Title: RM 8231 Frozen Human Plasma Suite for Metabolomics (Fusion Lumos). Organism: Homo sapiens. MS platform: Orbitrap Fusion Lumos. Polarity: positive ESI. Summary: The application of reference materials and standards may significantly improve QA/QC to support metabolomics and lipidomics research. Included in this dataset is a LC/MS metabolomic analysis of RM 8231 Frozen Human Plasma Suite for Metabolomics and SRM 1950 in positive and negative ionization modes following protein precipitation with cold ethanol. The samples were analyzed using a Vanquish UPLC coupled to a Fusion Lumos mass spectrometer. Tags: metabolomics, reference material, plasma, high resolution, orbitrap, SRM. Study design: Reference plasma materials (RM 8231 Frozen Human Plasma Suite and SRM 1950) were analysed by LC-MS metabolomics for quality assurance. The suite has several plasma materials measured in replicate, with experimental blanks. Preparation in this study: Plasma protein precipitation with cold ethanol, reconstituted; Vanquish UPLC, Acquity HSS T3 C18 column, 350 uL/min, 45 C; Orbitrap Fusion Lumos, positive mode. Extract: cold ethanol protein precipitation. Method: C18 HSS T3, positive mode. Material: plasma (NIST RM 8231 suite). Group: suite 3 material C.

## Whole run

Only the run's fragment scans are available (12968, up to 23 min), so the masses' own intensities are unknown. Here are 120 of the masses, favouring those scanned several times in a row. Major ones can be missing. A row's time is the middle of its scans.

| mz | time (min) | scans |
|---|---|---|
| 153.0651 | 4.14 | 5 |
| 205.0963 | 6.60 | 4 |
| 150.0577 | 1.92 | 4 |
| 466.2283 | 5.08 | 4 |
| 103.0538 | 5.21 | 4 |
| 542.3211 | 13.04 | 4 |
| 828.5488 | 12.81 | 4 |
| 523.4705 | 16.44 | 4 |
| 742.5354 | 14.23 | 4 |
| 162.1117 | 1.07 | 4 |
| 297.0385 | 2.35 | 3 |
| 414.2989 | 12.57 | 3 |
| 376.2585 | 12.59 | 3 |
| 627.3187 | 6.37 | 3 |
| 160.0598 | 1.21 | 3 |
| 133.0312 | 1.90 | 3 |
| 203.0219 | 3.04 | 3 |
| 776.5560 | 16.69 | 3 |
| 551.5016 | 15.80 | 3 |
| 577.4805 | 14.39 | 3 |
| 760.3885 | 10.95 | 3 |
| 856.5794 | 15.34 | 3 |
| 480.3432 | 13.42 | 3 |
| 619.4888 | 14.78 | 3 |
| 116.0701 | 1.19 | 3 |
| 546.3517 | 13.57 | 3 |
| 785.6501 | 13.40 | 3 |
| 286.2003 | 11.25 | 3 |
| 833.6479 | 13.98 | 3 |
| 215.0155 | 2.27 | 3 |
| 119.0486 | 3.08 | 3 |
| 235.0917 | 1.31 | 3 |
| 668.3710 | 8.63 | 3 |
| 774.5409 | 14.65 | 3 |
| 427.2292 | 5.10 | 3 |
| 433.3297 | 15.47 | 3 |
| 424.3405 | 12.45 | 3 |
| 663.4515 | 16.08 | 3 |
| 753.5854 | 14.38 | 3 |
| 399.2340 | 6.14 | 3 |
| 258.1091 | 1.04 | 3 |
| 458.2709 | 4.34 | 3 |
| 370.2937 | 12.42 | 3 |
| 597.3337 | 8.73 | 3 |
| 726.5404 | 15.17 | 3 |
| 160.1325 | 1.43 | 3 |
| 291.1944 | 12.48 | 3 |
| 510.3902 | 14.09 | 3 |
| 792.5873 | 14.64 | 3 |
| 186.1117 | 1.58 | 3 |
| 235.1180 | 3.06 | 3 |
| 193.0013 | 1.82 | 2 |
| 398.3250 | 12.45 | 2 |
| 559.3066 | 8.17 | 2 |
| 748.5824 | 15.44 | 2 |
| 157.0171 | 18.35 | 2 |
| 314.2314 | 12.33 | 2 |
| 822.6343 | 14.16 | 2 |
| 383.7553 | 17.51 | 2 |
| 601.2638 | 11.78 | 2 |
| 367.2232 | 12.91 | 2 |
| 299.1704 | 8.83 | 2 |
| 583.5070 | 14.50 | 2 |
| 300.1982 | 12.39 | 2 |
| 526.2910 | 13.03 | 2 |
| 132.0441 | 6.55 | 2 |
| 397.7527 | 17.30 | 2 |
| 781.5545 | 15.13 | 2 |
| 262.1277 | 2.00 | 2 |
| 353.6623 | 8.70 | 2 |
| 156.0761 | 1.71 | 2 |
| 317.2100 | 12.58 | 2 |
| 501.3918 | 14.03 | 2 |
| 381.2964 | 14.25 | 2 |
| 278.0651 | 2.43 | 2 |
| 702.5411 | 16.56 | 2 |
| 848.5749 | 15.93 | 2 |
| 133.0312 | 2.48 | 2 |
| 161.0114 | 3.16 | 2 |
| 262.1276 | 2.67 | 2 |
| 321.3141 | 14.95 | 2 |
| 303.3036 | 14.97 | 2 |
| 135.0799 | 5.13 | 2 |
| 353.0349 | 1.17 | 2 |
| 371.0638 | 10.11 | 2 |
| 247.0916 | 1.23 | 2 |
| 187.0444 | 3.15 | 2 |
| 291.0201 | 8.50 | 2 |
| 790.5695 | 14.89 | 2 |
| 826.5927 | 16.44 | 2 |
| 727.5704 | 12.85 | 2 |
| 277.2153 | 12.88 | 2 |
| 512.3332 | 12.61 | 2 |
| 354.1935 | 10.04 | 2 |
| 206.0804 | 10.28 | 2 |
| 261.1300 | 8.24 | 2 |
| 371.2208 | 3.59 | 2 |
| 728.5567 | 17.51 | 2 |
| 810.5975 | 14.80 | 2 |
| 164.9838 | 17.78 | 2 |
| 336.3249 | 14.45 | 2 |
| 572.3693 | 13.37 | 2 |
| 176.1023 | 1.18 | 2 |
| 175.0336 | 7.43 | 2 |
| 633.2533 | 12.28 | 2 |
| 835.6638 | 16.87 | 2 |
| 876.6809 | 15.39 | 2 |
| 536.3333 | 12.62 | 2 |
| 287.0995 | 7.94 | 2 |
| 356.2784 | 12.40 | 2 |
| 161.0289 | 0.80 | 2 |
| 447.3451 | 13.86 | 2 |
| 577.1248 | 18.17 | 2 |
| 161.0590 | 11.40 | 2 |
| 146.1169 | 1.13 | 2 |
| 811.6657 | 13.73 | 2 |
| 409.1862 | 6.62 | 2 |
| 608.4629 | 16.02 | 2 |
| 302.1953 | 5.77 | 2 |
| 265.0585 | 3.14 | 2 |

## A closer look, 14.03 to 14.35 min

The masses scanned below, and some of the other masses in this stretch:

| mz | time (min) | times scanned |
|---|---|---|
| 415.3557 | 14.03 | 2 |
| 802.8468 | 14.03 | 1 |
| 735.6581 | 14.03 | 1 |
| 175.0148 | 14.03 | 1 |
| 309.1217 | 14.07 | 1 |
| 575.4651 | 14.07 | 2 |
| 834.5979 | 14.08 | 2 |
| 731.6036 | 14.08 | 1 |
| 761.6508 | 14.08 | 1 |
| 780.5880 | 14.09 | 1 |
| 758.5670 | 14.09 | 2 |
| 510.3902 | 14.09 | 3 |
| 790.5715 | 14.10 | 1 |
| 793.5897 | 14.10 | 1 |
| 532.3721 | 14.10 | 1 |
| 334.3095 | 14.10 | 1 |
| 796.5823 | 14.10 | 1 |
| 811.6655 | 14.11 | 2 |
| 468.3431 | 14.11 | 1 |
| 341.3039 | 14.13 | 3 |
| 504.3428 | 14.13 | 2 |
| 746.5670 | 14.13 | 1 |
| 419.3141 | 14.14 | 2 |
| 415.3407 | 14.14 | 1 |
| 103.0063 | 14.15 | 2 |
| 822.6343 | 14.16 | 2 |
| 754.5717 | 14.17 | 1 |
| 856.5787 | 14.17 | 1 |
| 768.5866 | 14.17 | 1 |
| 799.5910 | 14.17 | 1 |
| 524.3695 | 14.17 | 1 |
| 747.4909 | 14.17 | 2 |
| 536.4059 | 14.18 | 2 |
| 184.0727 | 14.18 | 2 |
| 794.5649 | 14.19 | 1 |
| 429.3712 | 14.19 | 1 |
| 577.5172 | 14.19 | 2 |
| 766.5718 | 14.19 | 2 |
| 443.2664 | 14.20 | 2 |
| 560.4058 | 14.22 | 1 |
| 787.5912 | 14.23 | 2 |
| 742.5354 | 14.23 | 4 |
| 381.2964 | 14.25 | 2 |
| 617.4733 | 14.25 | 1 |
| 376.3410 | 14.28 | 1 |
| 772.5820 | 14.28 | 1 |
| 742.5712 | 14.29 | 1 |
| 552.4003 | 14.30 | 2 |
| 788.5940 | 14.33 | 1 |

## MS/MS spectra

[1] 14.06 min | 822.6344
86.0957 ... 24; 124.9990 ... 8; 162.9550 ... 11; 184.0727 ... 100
Lipid: PC O-40:5 (C48H88NO7P, [M+H]+).
Peak assignments: 184.0727: C5H15NO4P+ | 124.9990: C2H6O4P+ | 86.0957: C5H12N+

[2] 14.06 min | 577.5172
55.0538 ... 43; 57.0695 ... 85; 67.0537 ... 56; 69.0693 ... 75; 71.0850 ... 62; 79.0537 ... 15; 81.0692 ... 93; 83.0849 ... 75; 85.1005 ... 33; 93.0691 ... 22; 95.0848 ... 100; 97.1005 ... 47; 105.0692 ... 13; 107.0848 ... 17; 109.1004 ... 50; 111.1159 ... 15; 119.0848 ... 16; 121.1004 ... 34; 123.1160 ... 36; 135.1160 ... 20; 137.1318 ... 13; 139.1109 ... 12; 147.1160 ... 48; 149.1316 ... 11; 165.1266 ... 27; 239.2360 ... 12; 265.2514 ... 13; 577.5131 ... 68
Ion formula C37H69O4+; adduct and structure open. Likely class: Glycerolipids.
Peak assignments: 577.5131: C37H69O4+ (precursor) | 265.2514: C18H33O+ | 239.2360: C16H31O+ | 165.1266: C11H17O+ | 149.1316: C11H17+ | 147.1160: C11H15+ | 139.1109: C9H15O+ | 137.1318: C10H17+ | 135.1160: C10H15+ | 123.1160: C9H15+ | 121.1004: C9H13+ | 119.0848: C9H11+ | 111.1159: C8H15+ | 109.1004: C8H13+ | 107.0848: C8H11+ | 105.0692: C8H9+ | 97.1005: C7H13+ | 95.0848: C7H11+ | 93.0691: C7H9+ | 85.1005: C6H13+ | 83.0849: C6H11+ | 81.0692: C6H9+ | 79.0537: C6H7+ | 71.0850: C5H11+ | 69.0693: C5H9+ | 67.0537: C5H7+ | 57.0695: C4H9+ | 55.0538: C4H7+

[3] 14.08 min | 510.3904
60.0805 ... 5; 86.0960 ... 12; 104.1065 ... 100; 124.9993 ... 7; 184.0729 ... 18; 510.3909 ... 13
Lipid LPC O-18:0 (C26H56NO6P, [M+H]+), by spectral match. Belongs to ether lysophosphatidylcholine.
Peak assignments: 510.3909: C26H57NO6P+ (precursor) | 184.0729: C5H15NO4P+ | 124.9993: C2H6O4P+ | 104.1065: C5H14NO+ | 86.0960: C5H12N+ | 60.0805: C3H10N+

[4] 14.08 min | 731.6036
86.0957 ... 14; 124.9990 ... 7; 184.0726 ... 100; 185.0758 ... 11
Lipid: SM 36:1;O2 (C41H83N2O6P, [M+H]+).
Peak assignments: 184.0726: C5H15NO4P+ | 124.9990: C2H6O4P+ | 86.0957: C5H12N+

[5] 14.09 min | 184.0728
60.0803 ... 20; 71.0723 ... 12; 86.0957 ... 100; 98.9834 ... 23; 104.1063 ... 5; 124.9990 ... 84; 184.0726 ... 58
Ion formula C5H15NO4P+; adduct and structure open. Possibly formed in the source.
Peak assignments: 184.0726: C5H15NO4P+ (precursor) | 124.9990: C2H6O4P+ (C3H9N lost) | 104.1063: C5H14NO+ (HPO3 lost) | 98.9834: H4O4P+ (C5H11N lost) | 86.0957: C5H12N+ (H3PO4 lost) | 60.0803: C3H10N+

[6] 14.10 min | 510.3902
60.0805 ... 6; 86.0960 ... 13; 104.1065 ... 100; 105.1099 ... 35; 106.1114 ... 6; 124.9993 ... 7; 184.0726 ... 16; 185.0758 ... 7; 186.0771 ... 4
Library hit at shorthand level: LPC O-18:0 | C26H56NO6P | [M+H]+. Compound class: ether lysophosphatidylcholine.
Peak assignments: 184.0726: C5H15NO4P+ | 124.9993: C2H6O4P+ | 104.1065: C5H14NO+ | 86.0960: C5H12N+ | 60.0805: C3H10N+

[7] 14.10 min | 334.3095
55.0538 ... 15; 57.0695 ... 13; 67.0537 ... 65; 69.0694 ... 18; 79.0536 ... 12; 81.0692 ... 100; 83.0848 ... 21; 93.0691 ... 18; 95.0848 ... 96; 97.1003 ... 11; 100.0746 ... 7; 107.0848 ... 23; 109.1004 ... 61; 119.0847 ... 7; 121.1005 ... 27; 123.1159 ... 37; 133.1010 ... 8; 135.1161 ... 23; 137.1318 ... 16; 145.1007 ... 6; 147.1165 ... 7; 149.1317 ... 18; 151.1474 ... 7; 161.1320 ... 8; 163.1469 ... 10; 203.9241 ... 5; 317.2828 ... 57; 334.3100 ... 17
Ion formula C22H40NO+; adduct and structure open. Likely class: Fatty Acyls.
Peak assignments: 334.3100: C22H40NO+ (precursor) | 163.1469: C12H19+ | 161.1320: C12H17+ | 151.1474: C11H19+ | 149.1317: C11H17+ | 147.1165: C11H15+ | 145.1007: C11H13+ | 137.1318: C10H17+ | 135.1161: C10H15+ | 133.1010: C10H13+ | 123.1159: C9H15+ | 121.1005: C9H13+ | 119.0847: C9H11+ | 109.1004: C8H13+ | 107.0848: C8H11+ | 100.0746: C5H10NO+ | 97.1003: C7H13+ | 95.0848: C7H11+ | 93.0691: C7H9+ | 83.0848: C6H11+ | 81.0692: C6H9+ | 79.0536: C6H7+ | 69.0694: C5H9+ | 67.0537: C5H7+ | 57.0695: C4H9+ | 55.0538: C4H7+

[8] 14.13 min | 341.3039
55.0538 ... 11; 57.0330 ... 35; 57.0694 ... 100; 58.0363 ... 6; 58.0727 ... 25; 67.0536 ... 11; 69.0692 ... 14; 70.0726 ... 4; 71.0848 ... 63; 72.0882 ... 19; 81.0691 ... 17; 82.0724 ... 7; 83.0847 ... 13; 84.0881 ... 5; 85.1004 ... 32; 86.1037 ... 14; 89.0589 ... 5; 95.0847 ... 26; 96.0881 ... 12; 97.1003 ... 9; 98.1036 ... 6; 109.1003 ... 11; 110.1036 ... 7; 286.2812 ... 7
Ion formula C21H41O3+; adduct and structure open. Likely class: Glycerolipids. Possibly formed in the source.
Peak assignments: 109.1003: C8H13+ | 97.1003: C7H13+ | 95.0847: C7H11+ | 85.1004: C6H13+ | 83.0847: C6H11+ | 81.0691: C6H9+ | 71.0848: C5H11+ | 69.0692: C5H9+ | 67.0536: C5H7+ | 57.0694: C4H9+ | 57.0330: C3H5O+ | 55.0538: C4H7+

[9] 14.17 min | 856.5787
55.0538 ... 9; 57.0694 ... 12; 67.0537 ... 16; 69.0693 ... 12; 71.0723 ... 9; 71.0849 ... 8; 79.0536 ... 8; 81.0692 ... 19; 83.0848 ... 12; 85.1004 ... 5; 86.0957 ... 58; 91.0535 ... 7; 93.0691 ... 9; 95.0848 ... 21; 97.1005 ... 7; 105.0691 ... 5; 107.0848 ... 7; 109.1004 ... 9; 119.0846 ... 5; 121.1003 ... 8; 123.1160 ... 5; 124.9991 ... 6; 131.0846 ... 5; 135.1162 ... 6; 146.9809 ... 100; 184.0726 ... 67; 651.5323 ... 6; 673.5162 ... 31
Ion C48H84NNaO8P+, likely [M+Na]+ of C48H84NO8P; structure open. Likely class: Glycerophospholipids.
Peak assignments: 673.5162: C45H69O4+ | 146.9809: C2H5NaO4P+ | 135.1162: C10H15+ | 131.0846: C10H11+ | 123.1160: C9H15+ | 121.1003: C9H13+ | 119.0846: C9H11+ | 109.1004: C8H13+ | 107.0848: C8H11+ | 105.0691: C8H9+ | 97.1005: C7H13+ | 95.0848: C7H11+ | 93.0691: C7H9+ | 91.0535: C7H7+ | 86.0957: C5H12N+ | 85.1004: C6H13+ | 83.0848: C6H11+ | 81.0692: C6H9+ | 79.0536: C6H7+ | 71.0849: C5H11+ | 69.0693: C5H9+ | 67.0537: C5H7+ | 57.0694: C4H9+ | 55.0538: C4H7+

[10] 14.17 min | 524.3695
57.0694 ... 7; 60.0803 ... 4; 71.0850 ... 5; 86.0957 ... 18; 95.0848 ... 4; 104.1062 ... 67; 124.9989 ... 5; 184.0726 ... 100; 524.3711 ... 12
[M+H]+ of LPC 18:0, C26H54NO7P (rule-based lipid annotation). The spectrum gives chain length, not branching or attachment site.
Peak assignments: 524.3711: C26H55NO7P+ (precursor) | 184.0726: C5H15NO4P+ | 124.9989: C2H6O4P+ | 104.1062: C5H14NO+ | 95.0848: C7H11+ | 86.0957: C5H12N+ | 71.0850: C5H11+ | 60.0803: C3H10N+ | 57.0694: C4H9+

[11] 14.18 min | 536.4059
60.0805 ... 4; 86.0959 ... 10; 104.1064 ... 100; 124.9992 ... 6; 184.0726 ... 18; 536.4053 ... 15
Probably LPC O-20:1, C28H58NO6P, as [M+H]+.
Peak assignments: 536.4053: C28H59NO6P+ (precursor) | 184.0726: C5H15NO4P+ | 124.9992: C2H6O4P+ | 104.1064: C5H14NO+ | 86.0959: C5H12N+ | 60.0805: C3H10N+

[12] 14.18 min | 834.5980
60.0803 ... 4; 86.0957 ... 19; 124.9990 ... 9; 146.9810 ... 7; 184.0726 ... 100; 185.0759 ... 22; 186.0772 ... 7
Lipid PC 40:6 (C48H84NO8P, [M+H]+); chains and positions are not fixed.
Peak assignments: 184.0726: C5H15NO4P+ | 124.9990: C2H6O4P+ | 86.0957: C5H12N+ | 60.0803: C3H10N+

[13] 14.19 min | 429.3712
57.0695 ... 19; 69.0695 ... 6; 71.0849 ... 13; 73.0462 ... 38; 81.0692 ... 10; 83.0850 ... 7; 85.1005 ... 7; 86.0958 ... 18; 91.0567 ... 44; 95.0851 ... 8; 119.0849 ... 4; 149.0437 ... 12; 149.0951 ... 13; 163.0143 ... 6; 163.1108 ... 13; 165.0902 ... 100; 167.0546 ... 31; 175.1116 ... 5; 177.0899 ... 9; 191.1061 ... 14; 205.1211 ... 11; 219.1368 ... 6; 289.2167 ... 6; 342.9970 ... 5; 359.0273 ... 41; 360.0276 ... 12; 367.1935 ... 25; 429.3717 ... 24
By mass alone: 165.0902 C10H13O2+, 163.1108 C11H15O+, 149.0951 C10H13O+, 149.0437 C5H9O5+, 95.0851 C7H11+, 86.0958 C5H12N+, 85.1005 C6H13+, 83.0850 C6H11+, 81.0692 C6H9+, 71.0849 C5H11+, 69.0695 C5H9+, 57.0695 C4H9+.

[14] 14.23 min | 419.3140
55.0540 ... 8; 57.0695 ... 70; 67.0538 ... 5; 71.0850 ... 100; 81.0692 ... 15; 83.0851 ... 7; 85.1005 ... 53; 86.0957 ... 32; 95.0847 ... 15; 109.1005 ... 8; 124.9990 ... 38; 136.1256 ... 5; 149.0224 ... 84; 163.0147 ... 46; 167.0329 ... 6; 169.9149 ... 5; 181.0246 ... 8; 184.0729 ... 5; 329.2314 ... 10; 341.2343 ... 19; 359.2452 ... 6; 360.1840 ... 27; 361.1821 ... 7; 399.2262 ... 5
By mass alone: 109.1005 C8H13+, 95.0847 C7H11+, 86.0957 C5H12N+, 85.1005 C6H13+, 83.0851 C6H11+, 81.0692 C6H9+, 71.0850 C5H11+, 67.0538 C5H7+, 57.0695 C4H9+, 55.0540 C4H7+.

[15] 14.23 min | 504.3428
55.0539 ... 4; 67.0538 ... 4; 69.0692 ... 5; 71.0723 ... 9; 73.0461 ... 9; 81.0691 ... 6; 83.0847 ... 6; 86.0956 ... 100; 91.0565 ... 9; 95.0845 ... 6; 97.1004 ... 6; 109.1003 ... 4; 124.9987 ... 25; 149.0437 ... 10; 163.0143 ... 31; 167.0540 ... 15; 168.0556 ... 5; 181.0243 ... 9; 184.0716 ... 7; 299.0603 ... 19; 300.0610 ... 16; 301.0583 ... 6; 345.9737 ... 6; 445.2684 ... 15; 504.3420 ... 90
Best ion formula, uncertain: C26H51NO6P+. Likely class: Glycerophospholipids.
Peak assignments: 504.3420: C26H51NO6P+ (precursor) | 445.2684: C23H42O6P+ (C3H9N lost) | 184.0716: C5H15NO4P+ | 181.0243: C5H10O5P+ | 163.0143: C5H8O4P+ | 124.9987: C2H6O4P+ | 109.1003: C8H13+ | 97.1004: C7H13+ | 95.0845: C7H11+ | 86.0956: C5H12N+ | 83.0847: C6H11+ | 81.0691: C6H9+ | 69.0692: C5H9+ | 67.0538: C5H7+ | 55.0539: C4H7+

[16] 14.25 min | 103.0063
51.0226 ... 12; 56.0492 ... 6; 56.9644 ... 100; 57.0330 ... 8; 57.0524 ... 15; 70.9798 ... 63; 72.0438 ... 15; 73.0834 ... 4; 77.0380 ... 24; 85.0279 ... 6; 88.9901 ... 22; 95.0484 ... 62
Probably not a sample metabolite as such: calcium adduct ion, CaC2H7O2+.

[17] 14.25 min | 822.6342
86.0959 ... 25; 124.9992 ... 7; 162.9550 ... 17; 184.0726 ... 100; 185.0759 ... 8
ether phosphatidylcholine; PC O-40:5; C48H88NO7P; [M+H]+.
Peak assignments: 184.0726: C5H15NO4P+ | 124.9992: C2H6O4P+ | 86.0959: C5H12N+

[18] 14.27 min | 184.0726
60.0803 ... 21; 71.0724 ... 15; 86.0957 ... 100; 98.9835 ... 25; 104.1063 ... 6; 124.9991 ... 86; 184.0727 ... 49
Ion formula C5H15NO4P+; adduct and structure open. Possibly formed in the source.
Peak assignments: 184.0727: C5H15NO4P+ (precursor) | 124.9991: C2H6O4P+ (C3H9N lost) | 104.1063: C5H14NO+ (HPO3 lost) | 98.9835: H4O4P+ (C5H11N lost) | 86.0957: C5H12N+ (H3PO4 lost) | 60.0803: C3H10N+

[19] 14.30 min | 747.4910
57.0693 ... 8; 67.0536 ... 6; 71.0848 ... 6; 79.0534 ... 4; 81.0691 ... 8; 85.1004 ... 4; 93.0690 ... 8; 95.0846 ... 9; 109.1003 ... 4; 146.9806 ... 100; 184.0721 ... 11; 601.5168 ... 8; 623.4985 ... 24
Ion formula C41H73NaO8P+; adduct and structure open. This ion alone may not settle the call.
Peak assignments: 623.4985: C39H68NaO4+ | 146.9806: C2H5NaO4P+ | 109.1003: C8H13+ | 95.0846: C7H11+ | 93.0690: C7H9+ | 85.1004: C6H13+ | 81.0691: C6H9+ | 79.0534: C6H7+ | 71.0848: C5H11+ | 67.0536: C5H7+ | 57.0693: C4H9+

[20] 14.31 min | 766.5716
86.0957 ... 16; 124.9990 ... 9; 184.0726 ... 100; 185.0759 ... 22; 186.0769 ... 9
[M+H]+ of PC O-36:5, C44H80NO7P (rule-based lipid annotation).
Peak assignments: 184.0726: C5H15NO4P+ | 124.9990: C2H6O4P+ | 86.0957: C5H12N+

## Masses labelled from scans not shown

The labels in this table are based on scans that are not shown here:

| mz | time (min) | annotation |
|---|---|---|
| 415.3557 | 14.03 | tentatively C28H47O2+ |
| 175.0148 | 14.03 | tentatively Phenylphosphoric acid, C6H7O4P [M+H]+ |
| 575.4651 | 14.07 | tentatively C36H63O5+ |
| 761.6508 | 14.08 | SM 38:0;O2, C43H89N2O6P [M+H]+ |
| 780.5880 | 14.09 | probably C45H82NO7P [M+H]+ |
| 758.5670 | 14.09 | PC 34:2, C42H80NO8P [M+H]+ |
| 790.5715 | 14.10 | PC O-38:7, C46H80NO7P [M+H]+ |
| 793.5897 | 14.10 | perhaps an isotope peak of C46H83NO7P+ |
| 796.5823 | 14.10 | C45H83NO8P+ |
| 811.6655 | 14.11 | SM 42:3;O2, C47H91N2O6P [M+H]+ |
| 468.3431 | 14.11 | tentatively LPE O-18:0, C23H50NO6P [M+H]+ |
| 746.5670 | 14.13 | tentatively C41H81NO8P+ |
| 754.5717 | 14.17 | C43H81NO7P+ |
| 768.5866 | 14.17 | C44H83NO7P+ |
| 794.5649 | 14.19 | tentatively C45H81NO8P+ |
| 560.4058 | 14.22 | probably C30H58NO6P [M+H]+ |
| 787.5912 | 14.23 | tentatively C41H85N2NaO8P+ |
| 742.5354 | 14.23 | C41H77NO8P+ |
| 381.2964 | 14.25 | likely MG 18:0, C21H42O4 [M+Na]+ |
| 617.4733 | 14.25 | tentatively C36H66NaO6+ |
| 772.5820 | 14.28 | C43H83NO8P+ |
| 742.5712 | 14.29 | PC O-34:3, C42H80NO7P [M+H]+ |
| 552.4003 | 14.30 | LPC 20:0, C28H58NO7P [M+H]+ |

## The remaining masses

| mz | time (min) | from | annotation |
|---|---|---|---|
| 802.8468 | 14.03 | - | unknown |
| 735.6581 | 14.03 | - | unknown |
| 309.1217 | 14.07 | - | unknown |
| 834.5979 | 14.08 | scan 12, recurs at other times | PC 40:6, C48H84NO8P [M+H]+ (perhaps background, or a peak's tail) |
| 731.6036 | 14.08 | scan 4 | SM 36:1;O2, C41H83N2O6P [M+H]+ |
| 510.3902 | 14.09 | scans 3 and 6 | putatively LPC O-18:0, C26H56NO6P [M+H]+ |
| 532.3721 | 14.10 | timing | probably [M+Na]+ of the molecule that gives 510.3902 (putatively LPC O-18:0) |
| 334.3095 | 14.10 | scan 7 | C22H40NO+ |
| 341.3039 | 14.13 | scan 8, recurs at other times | C21H41O3+ (perhaps background, or a peak's tail) |
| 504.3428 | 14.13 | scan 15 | tentatively C26H51NO6P+ |
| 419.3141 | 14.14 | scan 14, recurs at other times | unknown (perhaps background, or a peak's tail) |
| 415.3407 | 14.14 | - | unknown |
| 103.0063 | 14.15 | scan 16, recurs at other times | probably a calcium adduct ion (perhaps background, or a peak's tail) |
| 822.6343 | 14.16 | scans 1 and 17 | PC O-40:5, C48H88NO7P [M+H]+ |
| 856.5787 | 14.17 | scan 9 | probably C48H84NO8P [M+Na]+ |
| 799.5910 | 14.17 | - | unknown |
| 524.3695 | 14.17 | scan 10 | LPC 18:0, C26H54NO7P [M+H]+ |
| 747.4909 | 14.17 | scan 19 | probably C41H73NaO8P+ |
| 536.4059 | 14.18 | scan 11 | likely LPC O-20:1, C28H58NO6P [M+H]+ |
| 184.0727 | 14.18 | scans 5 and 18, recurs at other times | C5H15NO4P+ (perhaps background, or a peak's tail) |
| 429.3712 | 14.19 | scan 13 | unknown |
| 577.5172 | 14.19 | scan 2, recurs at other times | C37H69O4+ (perhaps background, or a peak's tail) |
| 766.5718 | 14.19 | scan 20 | PC O-36:5, C44H80NO7P [M+H]+ |
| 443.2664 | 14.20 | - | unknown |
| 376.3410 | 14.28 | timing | probably [M+NH4]+ of the molecule that gives 381.2964 (likely MG 18:0) |
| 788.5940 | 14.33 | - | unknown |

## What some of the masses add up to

- At 14.09 min, 2 masses probably come from one molecule, putatively LPC O-18:0 (C26H56NO6P): 510.3902 [M+H]+ and 532.3721 [M+Na]+.
- At 14.25 min, 2 masses probably come from one molecule, likely MG 18:0 (C21H42O4): 381.2964 [M+Na]+ and 376.3410 [M+NH4]+.